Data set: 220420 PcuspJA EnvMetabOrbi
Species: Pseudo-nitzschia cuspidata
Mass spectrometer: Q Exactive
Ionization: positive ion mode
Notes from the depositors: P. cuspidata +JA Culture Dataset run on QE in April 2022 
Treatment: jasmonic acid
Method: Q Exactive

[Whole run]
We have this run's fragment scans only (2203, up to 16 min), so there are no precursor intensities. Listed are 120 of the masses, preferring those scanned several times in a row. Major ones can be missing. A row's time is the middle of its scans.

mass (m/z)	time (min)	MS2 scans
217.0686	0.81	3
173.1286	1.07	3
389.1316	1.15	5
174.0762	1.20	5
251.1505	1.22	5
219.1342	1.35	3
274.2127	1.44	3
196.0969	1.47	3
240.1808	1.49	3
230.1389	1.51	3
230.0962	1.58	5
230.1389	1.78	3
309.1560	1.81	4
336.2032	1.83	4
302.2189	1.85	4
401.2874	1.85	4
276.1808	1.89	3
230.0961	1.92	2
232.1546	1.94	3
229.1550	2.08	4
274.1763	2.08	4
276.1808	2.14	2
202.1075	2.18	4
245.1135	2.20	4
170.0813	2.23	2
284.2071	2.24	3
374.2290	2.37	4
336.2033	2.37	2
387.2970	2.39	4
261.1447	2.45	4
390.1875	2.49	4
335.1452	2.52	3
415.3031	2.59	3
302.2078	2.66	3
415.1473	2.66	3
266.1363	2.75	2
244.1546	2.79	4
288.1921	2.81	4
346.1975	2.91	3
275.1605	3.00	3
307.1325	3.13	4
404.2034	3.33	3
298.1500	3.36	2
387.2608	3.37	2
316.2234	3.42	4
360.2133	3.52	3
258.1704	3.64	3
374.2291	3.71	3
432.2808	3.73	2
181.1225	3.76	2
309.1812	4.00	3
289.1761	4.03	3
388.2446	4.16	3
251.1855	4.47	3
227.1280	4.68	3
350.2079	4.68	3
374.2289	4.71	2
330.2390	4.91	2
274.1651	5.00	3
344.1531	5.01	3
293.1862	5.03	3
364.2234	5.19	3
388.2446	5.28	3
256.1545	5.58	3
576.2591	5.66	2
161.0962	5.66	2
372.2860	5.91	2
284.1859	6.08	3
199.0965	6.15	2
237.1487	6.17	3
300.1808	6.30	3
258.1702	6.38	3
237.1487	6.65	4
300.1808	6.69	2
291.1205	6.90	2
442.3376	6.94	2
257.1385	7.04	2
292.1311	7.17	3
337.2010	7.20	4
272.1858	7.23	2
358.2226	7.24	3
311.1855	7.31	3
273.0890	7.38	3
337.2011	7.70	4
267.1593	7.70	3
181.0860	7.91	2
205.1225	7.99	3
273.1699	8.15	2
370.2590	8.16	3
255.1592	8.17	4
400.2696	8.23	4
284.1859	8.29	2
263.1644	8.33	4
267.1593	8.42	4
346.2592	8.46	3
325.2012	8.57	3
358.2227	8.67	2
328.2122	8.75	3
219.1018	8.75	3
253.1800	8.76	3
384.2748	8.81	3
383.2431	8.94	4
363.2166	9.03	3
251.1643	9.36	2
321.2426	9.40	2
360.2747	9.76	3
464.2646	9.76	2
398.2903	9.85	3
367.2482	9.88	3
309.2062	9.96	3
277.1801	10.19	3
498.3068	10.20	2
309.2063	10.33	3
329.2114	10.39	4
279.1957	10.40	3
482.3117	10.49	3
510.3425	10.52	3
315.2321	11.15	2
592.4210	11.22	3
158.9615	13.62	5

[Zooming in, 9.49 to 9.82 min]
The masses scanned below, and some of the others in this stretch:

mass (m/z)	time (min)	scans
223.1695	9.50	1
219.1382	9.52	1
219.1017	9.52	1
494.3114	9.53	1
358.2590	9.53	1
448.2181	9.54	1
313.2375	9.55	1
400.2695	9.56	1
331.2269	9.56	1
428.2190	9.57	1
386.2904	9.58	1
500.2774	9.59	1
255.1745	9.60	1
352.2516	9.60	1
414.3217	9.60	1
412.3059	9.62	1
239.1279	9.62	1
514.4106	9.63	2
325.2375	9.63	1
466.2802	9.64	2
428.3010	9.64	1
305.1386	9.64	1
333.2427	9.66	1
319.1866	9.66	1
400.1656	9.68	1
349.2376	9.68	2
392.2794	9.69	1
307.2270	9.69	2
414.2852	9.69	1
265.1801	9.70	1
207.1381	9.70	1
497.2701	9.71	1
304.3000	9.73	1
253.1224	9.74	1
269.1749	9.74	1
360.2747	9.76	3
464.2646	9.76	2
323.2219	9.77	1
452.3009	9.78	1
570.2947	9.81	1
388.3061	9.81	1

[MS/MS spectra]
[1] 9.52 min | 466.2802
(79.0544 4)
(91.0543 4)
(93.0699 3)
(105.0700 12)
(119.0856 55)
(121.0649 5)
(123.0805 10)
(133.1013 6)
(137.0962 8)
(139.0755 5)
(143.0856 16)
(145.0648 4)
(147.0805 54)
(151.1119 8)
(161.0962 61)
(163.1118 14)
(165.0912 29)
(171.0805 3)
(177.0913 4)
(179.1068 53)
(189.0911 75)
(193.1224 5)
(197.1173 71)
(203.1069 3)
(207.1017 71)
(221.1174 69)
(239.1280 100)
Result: Ion C25H40NO7+, likely [M+NH4]+ of C25H36O7; structure open.
Fragment ions:
  239.1280 C13H19O4+
  221.1174 C13H17O3+
  207.1017 C12H15O3+
  197.1173 C11H17O3+
  193.1224 C12H17O2+
  189.0911 C12H13O2+
  179.1068 C11H15O2+
  177.0913 C11H13O2+
  165.0912 C10H13O2+
  163.1118 C11H15O+
  161.0962 C11H13O+
  151.1119 C10H15O+
  147.0805 C10H11O+
  143.0856 C11H11+
  139.0755 C8H11O2+
  137.0962 C9H13O+
  121.0649 C8H9O+
  119.0856 C9H11+
  105.0700 C8H9+
  91.0543 C7H7+

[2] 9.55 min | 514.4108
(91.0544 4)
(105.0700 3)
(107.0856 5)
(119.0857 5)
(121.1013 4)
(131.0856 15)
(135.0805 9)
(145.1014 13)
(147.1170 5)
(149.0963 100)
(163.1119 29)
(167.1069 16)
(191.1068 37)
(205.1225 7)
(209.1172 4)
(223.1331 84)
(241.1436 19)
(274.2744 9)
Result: Ion formula C29H56NO6+; adduct and structure open.
Fragment ions:
  274.2744 C16H36NO2+
  241.1436 C13H21O4+
  223.1331 C13H19O3+
  205.1225 C13H17O2+
  191.1068 C12H15O2+
  167.1069 C10H15O2+
  163.1119 C11H15O+
  149.0963 C10H13O+
  147.1170 C11H15+
  145.1014 C11H13+
  135.0805 C9H11O+
  131.0856 C10H11+
  119.0857 C9H11+
  107.0856 C8H11+

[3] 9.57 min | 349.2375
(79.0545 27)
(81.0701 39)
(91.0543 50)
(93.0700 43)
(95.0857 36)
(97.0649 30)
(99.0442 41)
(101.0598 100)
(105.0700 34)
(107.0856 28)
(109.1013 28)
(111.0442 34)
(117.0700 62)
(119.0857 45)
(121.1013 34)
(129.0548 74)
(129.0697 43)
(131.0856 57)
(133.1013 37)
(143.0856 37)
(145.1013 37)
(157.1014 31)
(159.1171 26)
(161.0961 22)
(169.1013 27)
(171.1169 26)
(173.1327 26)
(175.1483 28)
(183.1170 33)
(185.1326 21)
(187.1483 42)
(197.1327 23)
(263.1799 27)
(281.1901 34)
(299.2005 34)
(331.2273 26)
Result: Ion formula C21H33O4+; adduct and structure open.
Fragment ions:
  331.2273 C21H31O3+ loss of H2O
  299.2005 C20H27O2+
  281.1901 C20H25O+
  263.1799 C20H23+
  187.1483 C14H19+
  185.1326 C14H17+
  183.1170 C14H15+
  175.1483 C13H19+
  173.1327 C13H17+
  171.1169 C13H15+
  169.1013 C13H13+
  161.0961 C11H13O+
  159.1171 C12H15+
  157.1014 C12H13+
  145.1013 C11H13+
  143.0856 C11H11+
  131.0856 C10H11+
  129.0697 C10H9+
  129.0548 C6H9O3+
  119.0857 C9H11+
  117.0700 C9H9+
  111.0442 C6H7O2+
  109.1013 C8H13+
  107.0856 C8H11+
  105.0700 C8H9+
  101.0598 C5H9O2+
  99.0442 C5H7O2+
  97.0649 C6H9O+
  95.0857 C7H11+
  93.0700 C7H9+
  91.0543 C7H7+
  81.0701 C6H9+
  79.0545 C6H7+

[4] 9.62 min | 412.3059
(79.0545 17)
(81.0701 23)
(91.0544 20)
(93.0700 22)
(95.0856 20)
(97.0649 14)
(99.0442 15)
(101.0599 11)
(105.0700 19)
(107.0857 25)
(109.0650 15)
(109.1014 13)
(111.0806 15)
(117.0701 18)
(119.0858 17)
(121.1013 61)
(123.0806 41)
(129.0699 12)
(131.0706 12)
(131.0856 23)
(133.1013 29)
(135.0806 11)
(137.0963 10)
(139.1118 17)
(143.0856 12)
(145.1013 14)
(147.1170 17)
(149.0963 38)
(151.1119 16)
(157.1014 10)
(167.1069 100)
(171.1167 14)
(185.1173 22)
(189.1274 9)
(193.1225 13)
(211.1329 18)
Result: Ion formula C23H42NO5+; adduct and structure open.
Fragment ions:
  211.1329 C12H19O3+
  193.1225 C12H17O2+
  189.1274 C13H17O+
  185.1173 C10H17O3+
  171.1167 C13H15+
  167.1069 C10H15O2+
  157.1014 C12H13+
  151.1119 C10H15O+
  149.0963 C10H13O+
  147.1170 C11H15+
  145.1013 C11H13+
  143.0856 C11H11+
  139.1118 C9H15O+
  137.0963 C9H13O+
  135.0806 C9H11O+
  131.0856 C10H11+
  131.0706 C6H11O3+
  129.0699 C10H9+
  119.0858 C9H11+
  117.0701 C9H9+
  111.0806 C7H11O+
  109.1014 C8H13+
  109.0650 C7H9O+
  107.0857 C8H11+
  105.0700 C8H9+
  101.0599 C5H9O2+
  99.0442 C5H7O2+
  97.0649 C6H9O+
  95.0856 C7H11+
  93.0700 C7H9+
  91.0544 C7H7+
  81.0701 C6H9+
  79.0545 C6H7+

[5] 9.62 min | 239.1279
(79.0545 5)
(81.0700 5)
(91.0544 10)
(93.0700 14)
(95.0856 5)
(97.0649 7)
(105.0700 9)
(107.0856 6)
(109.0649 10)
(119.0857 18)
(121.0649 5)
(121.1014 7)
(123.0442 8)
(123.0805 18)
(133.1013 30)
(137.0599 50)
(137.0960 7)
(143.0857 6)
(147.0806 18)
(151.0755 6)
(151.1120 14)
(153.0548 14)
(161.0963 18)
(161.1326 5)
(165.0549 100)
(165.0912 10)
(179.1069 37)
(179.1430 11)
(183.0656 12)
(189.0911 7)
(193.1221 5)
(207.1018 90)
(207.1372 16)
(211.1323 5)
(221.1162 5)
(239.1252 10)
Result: Ion formula C13H19O4+; adduct and structure open.
Fragment ions:
  239.1252 C13H19O4+ (precursor)
  211.1323 C12H19O3+ loss of CO
  207.1018 C12H15O3+ loss of CH4O
  193.1221 C12H17O2+ loss of CH2O2
  189.0911 C12H13O2+
  183.0656 C9H11O4+ loss of C4H8
  179.1069 C11H15O2+ loss of C2H4O2
  165.0912 C10H13O2+ loss of C3H6O2
  165.0549 C9H9O3+ loss of C4H10O
  161.1326 C12H17+ loss of CH2O4
  161.0963 C11H13O+ loss of C2H6O3
  153.0548 C8H9O3+ loss of C5H10O
  151.1120 C10H15O+ loss of C3H4O3
  151.0755 C9H11O2+ loss of C4H8O2
  147.0806 C10H11O+ loss of C3H8O3
  143.0857 C11H11+
  137.0960 C9H13O+
  137.0599 C8H9O2+
  123.0442 C7H7O2+
  121.0649 C8H9O+
  119.0857 C9H11+
  109.0649 C7H9O+
  107.0856 C8H11+
  105.0700 C8H9+
  97.0649 C6H9O+
  95.0856 C7H11+
  93.0700 C7H9+
  91.0544 C7H7+
  81.0700 C6H9+
  79.0545 C6H7+

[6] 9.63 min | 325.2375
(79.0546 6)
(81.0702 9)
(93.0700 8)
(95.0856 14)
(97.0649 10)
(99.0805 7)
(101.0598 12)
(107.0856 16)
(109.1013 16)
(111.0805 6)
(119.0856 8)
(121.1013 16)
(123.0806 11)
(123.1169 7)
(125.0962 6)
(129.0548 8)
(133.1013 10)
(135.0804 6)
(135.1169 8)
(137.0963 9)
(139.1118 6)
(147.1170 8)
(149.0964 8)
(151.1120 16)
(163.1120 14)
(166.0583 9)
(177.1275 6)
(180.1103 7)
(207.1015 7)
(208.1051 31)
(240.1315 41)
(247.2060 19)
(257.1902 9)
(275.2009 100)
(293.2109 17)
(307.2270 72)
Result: Ion C19H33O4+, likely [M+H]+ of C19H32O4; structure open.
Fragment ions:
  307.2270 C19H31O3+ loss of H2O
  293.2109 C18H29O3+ loss of CH4O
  275.2009 C18H27O2+
  257.1902 C18H25O+
  247.2060 C17H27O+ loss of C2H6O3
  177.1275 C12H17O+
  163.1120 C11H15O+
  151.1120 C10H15O+
  149.0964 C10H13O+
  147.1170 C11H15+
  139.1118 C9H15O+
  137.0963 C9H13O+
  135.1169 C10H15+
  135.0804 C9H11O+
  129.0548 C6H9O3+
  125.0962 C8H13O+
  123.1169 C9H15+
  119.0856 C9H11+
  111.0805 C7H11O+
  109.1013 C8H13+
  107.0856 C8H11+
  101.0598 C5H9O2+
  99.0805 C6H11O+
  97.0649 C6H9O+
  95.0856 C7H11+
  93.0700 C7H9+
  81.0702 C6H9+
  79.0546 C6H7+

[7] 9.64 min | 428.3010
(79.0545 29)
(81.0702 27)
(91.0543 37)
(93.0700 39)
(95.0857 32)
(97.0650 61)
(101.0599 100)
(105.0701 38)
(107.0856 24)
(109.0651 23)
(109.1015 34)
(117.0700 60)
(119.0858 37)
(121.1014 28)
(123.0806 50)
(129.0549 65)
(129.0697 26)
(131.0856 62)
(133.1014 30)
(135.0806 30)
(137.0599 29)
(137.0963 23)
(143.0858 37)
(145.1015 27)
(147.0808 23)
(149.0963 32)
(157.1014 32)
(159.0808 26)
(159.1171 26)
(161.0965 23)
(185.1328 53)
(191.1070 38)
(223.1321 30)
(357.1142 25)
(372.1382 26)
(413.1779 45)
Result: Ion C23H42NO6+, likely [M+NH4]+ of C23H38O6; structure open.
Fragment ions:
  191.1070 C12H15O2+
  185.1328 C14H17+
  161.0965 C11H13O+
  159.1171 C12H15+
  159.0808 C11H11O+
  157.1014 C12H13+
  149.0963 C10H13O+
  147.0808 C10H11O+
  145.1015 C11H13+
  143.0858 C11H11+
  137.0963 C9H13O+
  137.0599 C8H9O2+
  135.0806 C9H11O+
  131.0856 C10H11+
  129.0697 C10H9+
  129.0549 C6H9O3+
  119.0858 C9H11+
  117.0700 C9H9+
  109.1015 C8H13+
  109.0651 C7H9O+
  107.0856 C8H11+
  105.0701 C8H9+
  101.0599 C5H9O2+
  97.0650 C6H9O+
  95.0857 C7H11+
  93.0700 C7H9+
  91.0543 C7H7+
  81.0702 C6H9+
  79.0545 C6H7+

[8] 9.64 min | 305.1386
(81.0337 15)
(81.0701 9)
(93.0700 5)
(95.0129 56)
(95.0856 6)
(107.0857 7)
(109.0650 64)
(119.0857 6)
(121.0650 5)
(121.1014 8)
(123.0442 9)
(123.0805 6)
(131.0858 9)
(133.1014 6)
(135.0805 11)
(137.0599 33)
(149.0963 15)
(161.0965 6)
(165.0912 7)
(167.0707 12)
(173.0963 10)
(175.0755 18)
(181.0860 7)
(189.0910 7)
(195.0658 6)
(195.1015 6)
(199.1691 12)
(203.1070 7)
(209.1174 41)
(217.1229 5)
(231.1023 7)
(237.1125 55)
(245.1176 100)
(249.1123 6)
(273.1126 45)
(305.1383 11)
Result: Ion formula probably C17H21O5+.
Ranked candidates:
  19% Matricarin, CC(=O)OC1CC(C)=C2C(=O)C=C(C)C2C2OC(=O)C(C)C12 as [M+H]+
  7% Tulipinolide diepoxide, C=C1C(=O)OC2C1C(OC(C)=O)CC1(C)OC1CCC1(C)OC21 as [M+H-H2O]+
  74% something else
Fragment ions:
  305.1383 C17H21O5+ (precursor)
  273.1126 C16H17O4+ loss of CH4O
  249.1123 C14H17O4+ loss of C3H4O
  245.1176 C15H17O3+ loss of C2H4O2
  237.1125 C13H17O4+ loss of C4H4O
  231.1023 C14H15O3+ loss of C3H6O2
  217.1229 C14H17O2+ loss of C3H4O3
  209.1174 C12H17O3+ loss of C5H4O2
  203.1070 C13H15O2+
  195.1015 C11H15O3+
  195.0658 C10H11O4+
  189.0910 C12H13O2+
  181.0860 C10H13O3+
  175.0755 C11H11O2+
  173.0963 C12H13O+
  167.0707 C9H11O3+
  165.0912 C10H13O2+
  161.0965 C11H13O+
  149.0963 C10H13O+
  137.0599 C8H9O2+
  135.0805 C9H11O+
  131.0858 C10H11+
  123.0442 C7H7O2+
  121.0650 C8H9O+
  119.0857 C9H11+
  109.0650 C7H9O+
  107.0857 C8H11+
  95.0856 C7H11+
  95.0129 C5H3O2+
  93.0700 C7H9+
  81.0701 C6H9+
  81.0337 C5H5O+

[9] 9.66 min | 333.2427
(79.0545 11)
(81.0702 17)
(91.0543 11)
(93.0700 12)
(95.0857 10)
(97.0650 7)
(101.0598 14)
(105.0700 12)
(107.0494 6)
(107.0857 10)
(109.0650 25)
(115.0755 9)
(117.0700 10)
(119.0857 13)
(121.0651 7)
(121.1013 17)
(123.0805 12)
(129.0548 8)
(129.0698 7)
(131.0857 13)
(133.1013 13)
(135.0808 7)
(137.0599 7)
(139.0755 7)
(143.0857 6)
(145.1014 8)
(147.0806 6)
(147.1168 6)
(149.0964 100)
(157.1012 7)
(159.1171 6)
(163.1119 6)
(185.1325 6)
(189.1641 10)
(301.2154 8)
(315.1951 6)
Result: Ion formula C21H33O3+; adduct and structure open.
Fragment ions:
  189.1641 C14H21+
  185.1325 C14H17+
  163.1119 C11H15O+
  159.1171 C12H15+
  157.1012 C12H13+
  149.0964 C10H13O+
  147.1168 C11H15+
  147.0806 C10H11O+
  145.1014 C11H13+
  143.0857 C11H11+
  139.0755 C8H11O2+
  137.0599 C8H9O2+
  135.0808 C9H11O+
  131.0857 C10H11+
  129.0698 C10H9+
  129.0548 C6H9O3+
  121.0651 C8H9O+
  119.0857 C9H11+
  117.0700 C9H9+
  115.0755 C6H11O2+
  109.0650 C7H9O+
  107.0857 C8H11+
  107.0494 C7H7O+
  105.0700 C8H9+
  101.0598 C5H9O2+
  97.0650 C6H9O+
  95.0857 C7H11+
  93.0700 C7H9+
  91.0543 C7H7+
  81.0702 C6H9+
  79.0545 C6H7+

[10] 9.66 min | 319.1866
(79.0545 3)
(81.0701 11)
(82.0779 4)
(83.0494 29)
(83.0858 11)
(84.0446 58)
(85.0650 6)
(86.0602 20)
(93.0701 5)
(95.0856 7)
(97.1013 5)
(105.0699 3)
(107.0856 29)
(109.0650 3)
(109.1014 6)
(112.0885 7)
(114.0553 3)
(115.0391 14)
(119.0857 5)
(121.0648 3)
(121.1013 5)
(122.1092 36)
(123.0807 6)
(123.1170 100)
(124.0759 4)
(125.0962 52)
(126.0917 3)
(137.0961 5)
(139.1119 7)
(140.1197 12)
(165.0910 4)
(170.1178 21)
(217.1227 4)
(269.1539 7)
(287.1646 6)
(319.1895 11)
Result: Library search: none. Tentative formulas, best first: C14H27N2O6+, score 0.63. If right, neutral C14H26N2O6, [M+H]+. Under C14H27N2O6+: assigned product ions: 170.1178 C9H16NO2+, 139.1119 C9H15O+, 137.0961 C9H13O+, 125.0962 C8H13O+, 124.0759 C7H10NO+, 123.1170 C9H15+, 119.0857 C9H11+, 115.0391 C5H7O3+, 109.1014 C8H13+, 107.0856 C8H11+, 97.1013 C7H13+, 95.0856 C7H11+, 93.0701 C7H9+, 86.0602 C4H8NO+, 85.0650 C5H9O+, 84.0446 C4H6NO+, 83.0858 C6H11+, 83.0494 C5H7O+, 81.0701 C6H9+.

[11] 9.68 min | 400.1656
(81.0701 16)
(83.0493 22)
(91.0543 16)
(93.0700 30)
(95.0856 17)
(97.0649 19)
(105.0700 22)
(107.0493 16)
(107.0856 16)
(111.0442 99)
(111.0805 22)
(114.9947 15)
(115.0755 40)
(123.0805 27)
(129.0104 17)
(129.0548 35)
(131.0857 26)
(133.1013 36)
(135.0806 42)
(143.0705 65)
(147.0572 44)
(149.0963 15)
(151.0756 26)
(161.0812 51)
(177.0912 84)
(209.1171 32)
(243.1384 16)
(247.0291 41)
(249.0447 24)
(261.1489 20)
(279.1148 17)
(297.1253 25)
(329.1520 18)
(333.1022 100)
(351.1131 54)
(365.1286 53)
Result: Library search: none. Tentative formulas, best first: C15H32NO7P2+, score 0.50. Under C15H32NO7P2+: assigned product ions: 365.1286 C15H27O6P2+, 351.1131 C14H25O6P2+, 333.1022 C14H23O5P2+, 297.1253 C15H22O4P+, 209.1171 C12H17O3+, 177.0912 C11H13O2+, 161.0812 C7H13O4+, 151.0756 C9H11O2+, 149.0963 C10H13O+, 143.0705 C7H11O3+, 135.0806 C9H11O+, 131.0857 C10H11+, 129.0548 C6H9O3+, 115.0755 C6H11O2+, 111.0805 C7H11O+, 111.0442 C6H7O2+, 107.0856 C8H11+, 107.0493 C7H7O+, 105.0700 C8H9+, 97.0649 C6H9O+, 95.0856 C7H11+, 93.0700 C7H9+, 91.0543 C7H7+, 83.0493 C5H7O+, 81.0701 C6H9+. Precursor loses H2O + NH3 to 365.1286.

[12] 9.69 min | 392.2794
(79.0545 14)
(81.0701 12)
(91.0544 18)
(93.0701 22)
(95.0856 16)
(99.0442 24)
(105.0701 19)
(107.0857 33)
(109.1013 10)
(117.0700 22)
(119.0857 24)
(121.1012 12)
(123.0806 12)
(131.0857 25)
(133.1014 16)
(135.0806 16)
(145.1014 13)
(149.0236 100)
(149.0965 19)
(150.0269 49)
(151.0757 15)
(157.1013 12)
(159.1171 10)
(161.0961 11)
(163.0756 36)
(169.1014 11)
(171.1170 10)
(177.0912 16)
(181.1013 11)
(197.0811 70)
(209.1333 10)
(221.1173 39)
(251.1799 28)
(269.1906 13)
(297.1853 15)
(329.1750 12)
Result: Ion formula probably C23H38NO4+.
Fragment ions:
  297.1853 C20H25O2+
  221.1173 C13H17O3+
  209.1333 C16H17+
  197.0811 C10H13O4+
  181.1013 C14H13+
  177.0912 C11H13O2+
  171.1170 C13H15+
  169.1014 C13H13+
  163.0756 C10H11O2+
  161.0961 C11H13O+
  159.1171 C12H15+
  157.1013 C12H13+
  151.0757 C9H11O2+
  149.0965 C10H13O+
  149.0236 C8H5O3+
  145.1014 C11H13+
  135.0806 C9H11O+
  131.0857 C10H11+
  119.0857 C9H11+
  117.0700 C9H9+
  109.1013 C8H13+
  107.0857 C8H11+
  105.0701 C8H9+
  99.0442 C5H7O2+
  95.0856 C7H11+
  93.0701 C7H9+
  91.0544 C7H7+
  81.0701 C6H9+
  79.0545 C6H7+

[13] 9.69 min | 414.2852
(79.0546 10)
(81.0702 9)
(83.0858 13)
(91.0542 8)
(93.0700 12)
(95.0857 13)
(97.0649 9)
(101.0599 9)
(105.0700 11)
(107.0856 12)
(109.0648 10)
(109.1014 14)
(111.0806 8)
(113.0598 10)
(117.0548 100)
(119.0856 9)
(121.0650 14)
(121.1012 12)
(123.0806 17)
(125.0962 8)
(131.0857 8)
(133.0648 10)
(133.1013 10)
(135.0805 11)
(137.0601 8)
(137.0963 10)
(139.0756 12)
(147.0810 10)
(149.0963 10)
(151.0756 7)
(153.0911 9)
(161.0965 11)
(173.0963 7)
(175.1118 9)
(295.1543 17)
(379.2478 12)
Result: Ion formula probably C22H40NO6+.
Fragment ions:
  379.2478 C22H35O5+ loss of H2O + NH3
  175.1118 C12H15O+
  173.0963 C12H13O+
  161.0965 C11H13O+
  153.0911 C9H13O2+
  151.0756 C9H11O2+
  149.0963 C10H13O+
  147.0810 C10H11O+
  139.0756 C8H11O2+
  137.0963 C9H13O+
  137.0601 C8H9O2+
  135.0805 C9H11O+
  133.0648 C9H9O+
  131.0857 C10H11+
  125.0962 C8H13O+
  121.0650 C8H9O+
  119.0856 C9H11+
  117.0548 C5H9O3+
  113.0598 C6H9O2+
  111.0806 C7H11O+
  109.1014 C8H13+
  109.0648 C7H9O+
  107.0856 C8H11+
  105.0700 C8H9+
  101.0599 C5H9O2+
  97.0649 C6H9O+
  95.0857 C7H11+
  93.0700 C7H9+
  91.0542 C7H7+
  83.0858 C6H11+
  81.0702 C6H9+
  79.0546 C6H7+

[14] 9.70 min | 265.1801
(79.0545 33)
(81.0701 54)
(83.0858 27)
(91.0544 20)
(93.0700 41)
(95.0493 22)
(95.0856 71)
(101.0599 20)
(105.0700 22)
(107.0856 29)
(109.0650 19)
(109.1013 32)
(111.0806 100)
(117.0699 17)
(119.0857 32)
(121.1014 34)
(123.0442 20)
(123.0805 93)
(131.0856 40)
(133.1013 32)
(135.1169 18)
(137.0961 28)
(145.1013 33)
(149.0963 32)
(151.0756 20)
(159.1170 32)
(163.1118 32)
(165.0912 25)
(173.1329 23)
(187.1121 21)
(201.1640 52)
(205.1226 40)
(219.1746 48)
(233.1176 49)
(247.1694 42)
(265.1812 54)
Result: Ion formula C16H25O3+; adduct and structure open.
Fragment ions:
  265.1812 C16H25O3+ (precursor)
  247.1694 C16H23O2+ loss of H2O
  219.1746 C15H23O+ loss of CH2O2
  205.1226 C13H17O2+ loss of C3H8O
  201.1640 C15H21+ loss of CH2O2 + H2O
  187.1121 C13H15O+
  173.1329 C13H17+ loss of C3H8O3
  165.0912 C10H13O2+
  163.1118 C11H15O+
  159.1170 C12H15+
  151.0756 C9H11O2+
  149.0963 C10H13O+
  145.1013 C11H13+
  137.0961 C9H13O+
  135.1169 C10H15+
  131.0856 C10H11+
  123.0442 C7H7O2+
  119.0857 C9H11+
  117.0699 C9H9+
  111.0806 C7H11O+
  109.1013 C8H13+
  109.0650 C7H9O+
  107.0856 C8H11+
  105.0700 C8H9+
  101.0599 C5H9O2+
  95.0856 C7H11+
  95.0493 C6H7O+
  93.0700 C7H9+
  91.0544 C7H7+
  83.0858 C6H11+
  81.0701 C6H9+
  79.0545 C6H7+

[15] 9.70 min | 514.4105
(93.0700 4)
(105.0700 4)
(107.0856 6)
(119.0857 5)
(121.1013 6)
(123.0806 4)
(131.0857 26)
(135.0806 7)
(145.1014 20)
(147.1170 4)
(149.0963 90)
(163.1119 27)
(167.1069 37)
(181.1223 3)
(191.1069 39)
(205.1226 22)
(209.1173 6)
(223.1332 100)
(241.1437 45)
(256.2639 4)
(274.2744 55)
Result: Ion formula C29H56NO6+; adduct and structure open.
Fragment ions:
  274.2744 C16H36NO2+
  241.1437 C13H21O4+
  223.1332 C13H19O3+
  209.1173 C12H17O3+
  205.1226 C13H17O2+
  191.1069 C12H15O2+
  167.1069 C10H15O2+
  163.1119 C11H15O+
  149.0963 C10H13O+
  147.1170 C11H15+
  145.1014 C11H13+
  135.0806 C9H11O+
  131.0857 C10H11+
  119.0857 C9H11+
  107.0856 C8H11+

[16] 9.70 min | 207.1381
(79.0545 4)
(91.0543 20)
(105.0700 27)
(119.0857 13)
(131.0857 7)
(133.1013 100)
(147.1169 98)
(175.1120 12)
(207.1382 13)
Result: Ion formula C13H19O2+; adduct and structure open.
Fragment ions:
  207.1382 C13H19O2+ (precursor)
  175.1120 C12H15O+ loss of CH4O
  147.1169 C11H15+ loss of C2H4O2
  131.0857 C10H11+ loss of C3H8O2
  119.0857 C9H11+ loss of C4H8O2
  105.0700 C8H9+
  91.0543 C7H7+

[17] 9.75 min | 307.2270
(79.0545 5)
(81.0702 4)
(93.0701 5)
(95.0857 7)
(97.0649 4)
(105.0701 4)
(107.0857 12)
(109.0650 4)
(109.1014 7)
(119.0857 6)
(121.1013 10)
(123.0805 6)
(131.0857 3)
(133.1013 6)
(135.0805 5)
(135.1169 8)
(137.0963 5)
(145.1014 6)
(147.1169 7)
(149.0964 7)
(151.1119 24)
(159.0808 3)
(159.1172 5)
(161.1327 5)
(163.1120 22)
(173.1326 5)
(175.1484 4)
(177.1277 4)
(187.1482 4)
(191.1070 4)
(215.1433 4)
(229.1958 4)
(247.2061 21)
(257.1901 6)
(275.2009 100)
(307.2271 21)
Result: Elutes with scan 6, and together they fit one molecule, C19H32O4, as [M+H]+ there and [M+H-H2O]+ here. So this ion is probably C19H31O3+.
Fragment ions:
  307.2271 C19H31O3+ (precursor)
  275.2009 C18H27O2+ loss of CH4O
  257.1901 C18H25O+
  247.2061 C17H27O+ loss of C2H4O2
  191.1070 C12H15O2+
  177.1277 C12H17O+
  175.1484 C13H19+
  173.1326 C13H17+
  163.1120 C11H15O+
  161.1327 C12H17+
  159.1172 C12H15+
  151.1119 C10H15O+
  149.0964 C10H13O+
  147.1169 C11H15+
  145.1014 C11H13+
  137.0963 C9H13O+
  135.1169 C10H15+
  135.0805 C9H11O+
  119.0857 C9H11+
  109.1014 C8H13+
  109.0650 C7H9O+
  107.0857 C8H11+
  105.0701 C8H9+
  95.0857 C7H11+
  93.0701 C7H9+
  79.0545 C6H7+

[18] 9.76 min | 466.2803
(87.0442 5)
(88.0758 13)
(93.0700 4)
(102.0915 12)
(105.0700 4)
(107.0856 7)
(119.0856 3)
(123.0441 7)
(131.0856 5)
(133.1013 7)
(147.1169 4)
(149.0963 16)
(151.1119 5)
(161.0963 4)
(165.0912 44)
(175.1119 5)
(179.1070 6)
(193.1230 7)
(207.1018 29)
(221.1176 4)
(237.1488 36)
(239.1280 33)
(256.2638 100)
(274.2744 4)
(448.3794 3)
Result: Ion formula C25H40NO7+; adduct and structure open.
Fragment ions:
  256.2638 C16H34NO+
  239.1280 C13H19O4+
  237.1488 C14H21O3+
  207.1018 C12H15O3+
  193.1230 C12H17O2+
  179.1070 C11H15O2+
  175.1119 C12H15O+
  165.0912 C10H13O2+
  161.0963 C11H13O+
  151.1119 C10H15O+
  149.0963 C10H13O+
  131.0856 C10H11+
  123.0441 C7H7O2+
  107.0856 C8H11+
  87.0442 C4H7O2+

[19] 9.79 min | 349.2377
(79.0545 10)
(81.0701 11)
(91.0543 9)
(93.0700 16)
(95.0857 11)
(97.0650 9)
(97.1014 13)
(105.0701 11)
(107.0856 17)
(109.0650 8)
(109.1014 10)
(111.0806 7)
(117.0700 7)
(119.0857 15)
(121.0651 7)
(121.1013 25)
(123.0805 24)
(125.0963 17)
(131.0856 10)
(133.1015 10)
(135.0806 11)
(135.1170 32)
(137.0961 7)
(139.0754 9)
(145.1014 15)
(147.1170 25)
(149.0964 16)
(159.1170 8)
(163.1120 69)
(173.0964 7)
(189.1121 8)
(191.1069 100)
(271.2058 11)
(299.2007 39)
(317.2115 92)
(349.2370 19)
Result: Ion formula C21H33O4+; adduct and structure open.
Fragment ions:
  349.2370 C21H33O4+ (precursor)
  317.2115 C20H29O3+ loss of CH4O
  299.2007 C20H27O2+
  271.2058 C19H27O+ loss of C2H6O3
  191.1069 C12H15O2+
  189.1121 C9H17O4+
  173.0964 C12H13O+
  163.1120 C11H15O+
  159.1170 C12H15+
  149.0964 C10H13O+
  147.1170 C11H15+
  145.1014 C11H13+
  139.0754 C8H11O2+
  137.0961 C9H13O+
  135.1170 C10H15+
  135.0806 C9H11O+
  131.0856 C10H11+
  125.0963 C8H13O+
  121.0651 C8H9O+
  119.0857 C9H11+
  117.0700 C9H9+
  111.0806 C7H11O+
  109.1014 C8H13+
  109.0650 C7H9O+
  107.0856 C8H11+
  105.0701 C8H9+
  97.1014 C7H13+
  97.0650 C6H9O+
  95.0857 C7H11+
  93.0700 C7H9+
  91.0543 C7H7+
  81.0701 C6H9+
  79.0545 C6H7+

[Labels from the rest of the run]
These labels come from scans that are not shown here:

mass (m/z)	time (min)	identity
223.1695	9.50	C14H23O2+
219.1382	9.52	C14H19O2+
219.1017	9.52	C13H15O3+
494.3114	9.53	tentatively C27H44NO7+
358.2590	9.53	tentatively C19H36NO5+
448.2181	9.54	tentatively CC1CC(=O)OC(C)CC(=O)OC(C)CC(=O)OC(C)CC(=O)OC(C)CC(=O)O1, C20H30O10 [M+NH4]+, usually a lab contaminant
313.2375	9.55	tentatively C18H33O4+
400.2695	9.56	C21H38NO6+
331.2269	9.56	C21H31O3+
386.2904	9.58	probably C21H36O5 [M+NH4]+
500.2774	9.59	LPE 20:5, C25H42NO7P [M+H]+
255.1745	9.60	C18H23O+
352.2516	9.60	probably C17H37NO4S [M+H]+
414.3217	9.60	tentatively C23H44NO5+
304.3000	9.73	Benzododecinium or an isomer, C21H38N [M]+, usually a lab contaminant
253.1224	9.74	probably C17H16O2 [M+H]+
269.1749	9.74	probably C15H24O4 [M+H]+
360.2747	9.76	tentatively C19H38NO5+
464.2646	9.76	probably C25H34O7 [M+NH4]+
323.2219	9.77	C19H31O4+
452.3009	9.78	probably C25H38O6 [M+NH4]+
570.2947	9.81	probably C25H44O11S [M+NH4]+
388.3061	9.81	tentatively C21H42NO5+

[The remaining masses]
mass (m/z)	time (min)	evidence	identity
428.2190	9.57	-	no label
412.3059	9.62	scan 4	C23H42NO5+
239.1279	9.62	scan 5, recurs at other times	C13H19O4+ (perhaps background, or a peak's tail)
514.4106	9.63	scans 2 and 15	C29H56NO6+
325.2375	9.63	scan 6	probably C19H32O4 [M+H]+
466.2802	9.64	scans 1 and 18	probably C25H36O7 [M+NH4]+
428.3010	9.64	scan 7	probably C23H38O6 [M+NH4]+
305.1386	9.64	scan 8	tentatively C17H21O5+
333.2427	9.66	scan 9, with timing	probably [M+H-2H2O]+ of the molecule that gives 386.2904 (C21H36O5)
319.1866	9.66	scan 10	no label
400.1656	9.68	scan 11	no label
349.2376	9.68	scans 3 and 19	C21H33O4+
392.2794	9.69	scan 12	tentatively C23H38NO4+
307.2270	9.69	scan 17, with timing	probably [M+H-H2O]+ of the molecule that gives 325.2375 (C19H32O4)
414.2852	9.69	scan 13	tentatively C22H40NO6+
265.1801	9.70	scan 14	C16H25O3+
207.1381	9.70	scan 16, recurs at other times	C13H19O2+ (perhaps background, or a peak's tail)
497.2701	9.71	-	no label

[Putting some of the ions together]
- At 9.58 min, 2 masses probably come from one molecule, C21H36O5: 386.2904 [M+NH4]+ and 333.2427 [M+H-2H2O]+.
- At 9.63 min, 2 masses probably come from one molecule, C19H32O4: 325.2375 [M+H]+ and 307.2270 [M+H-H2O]+.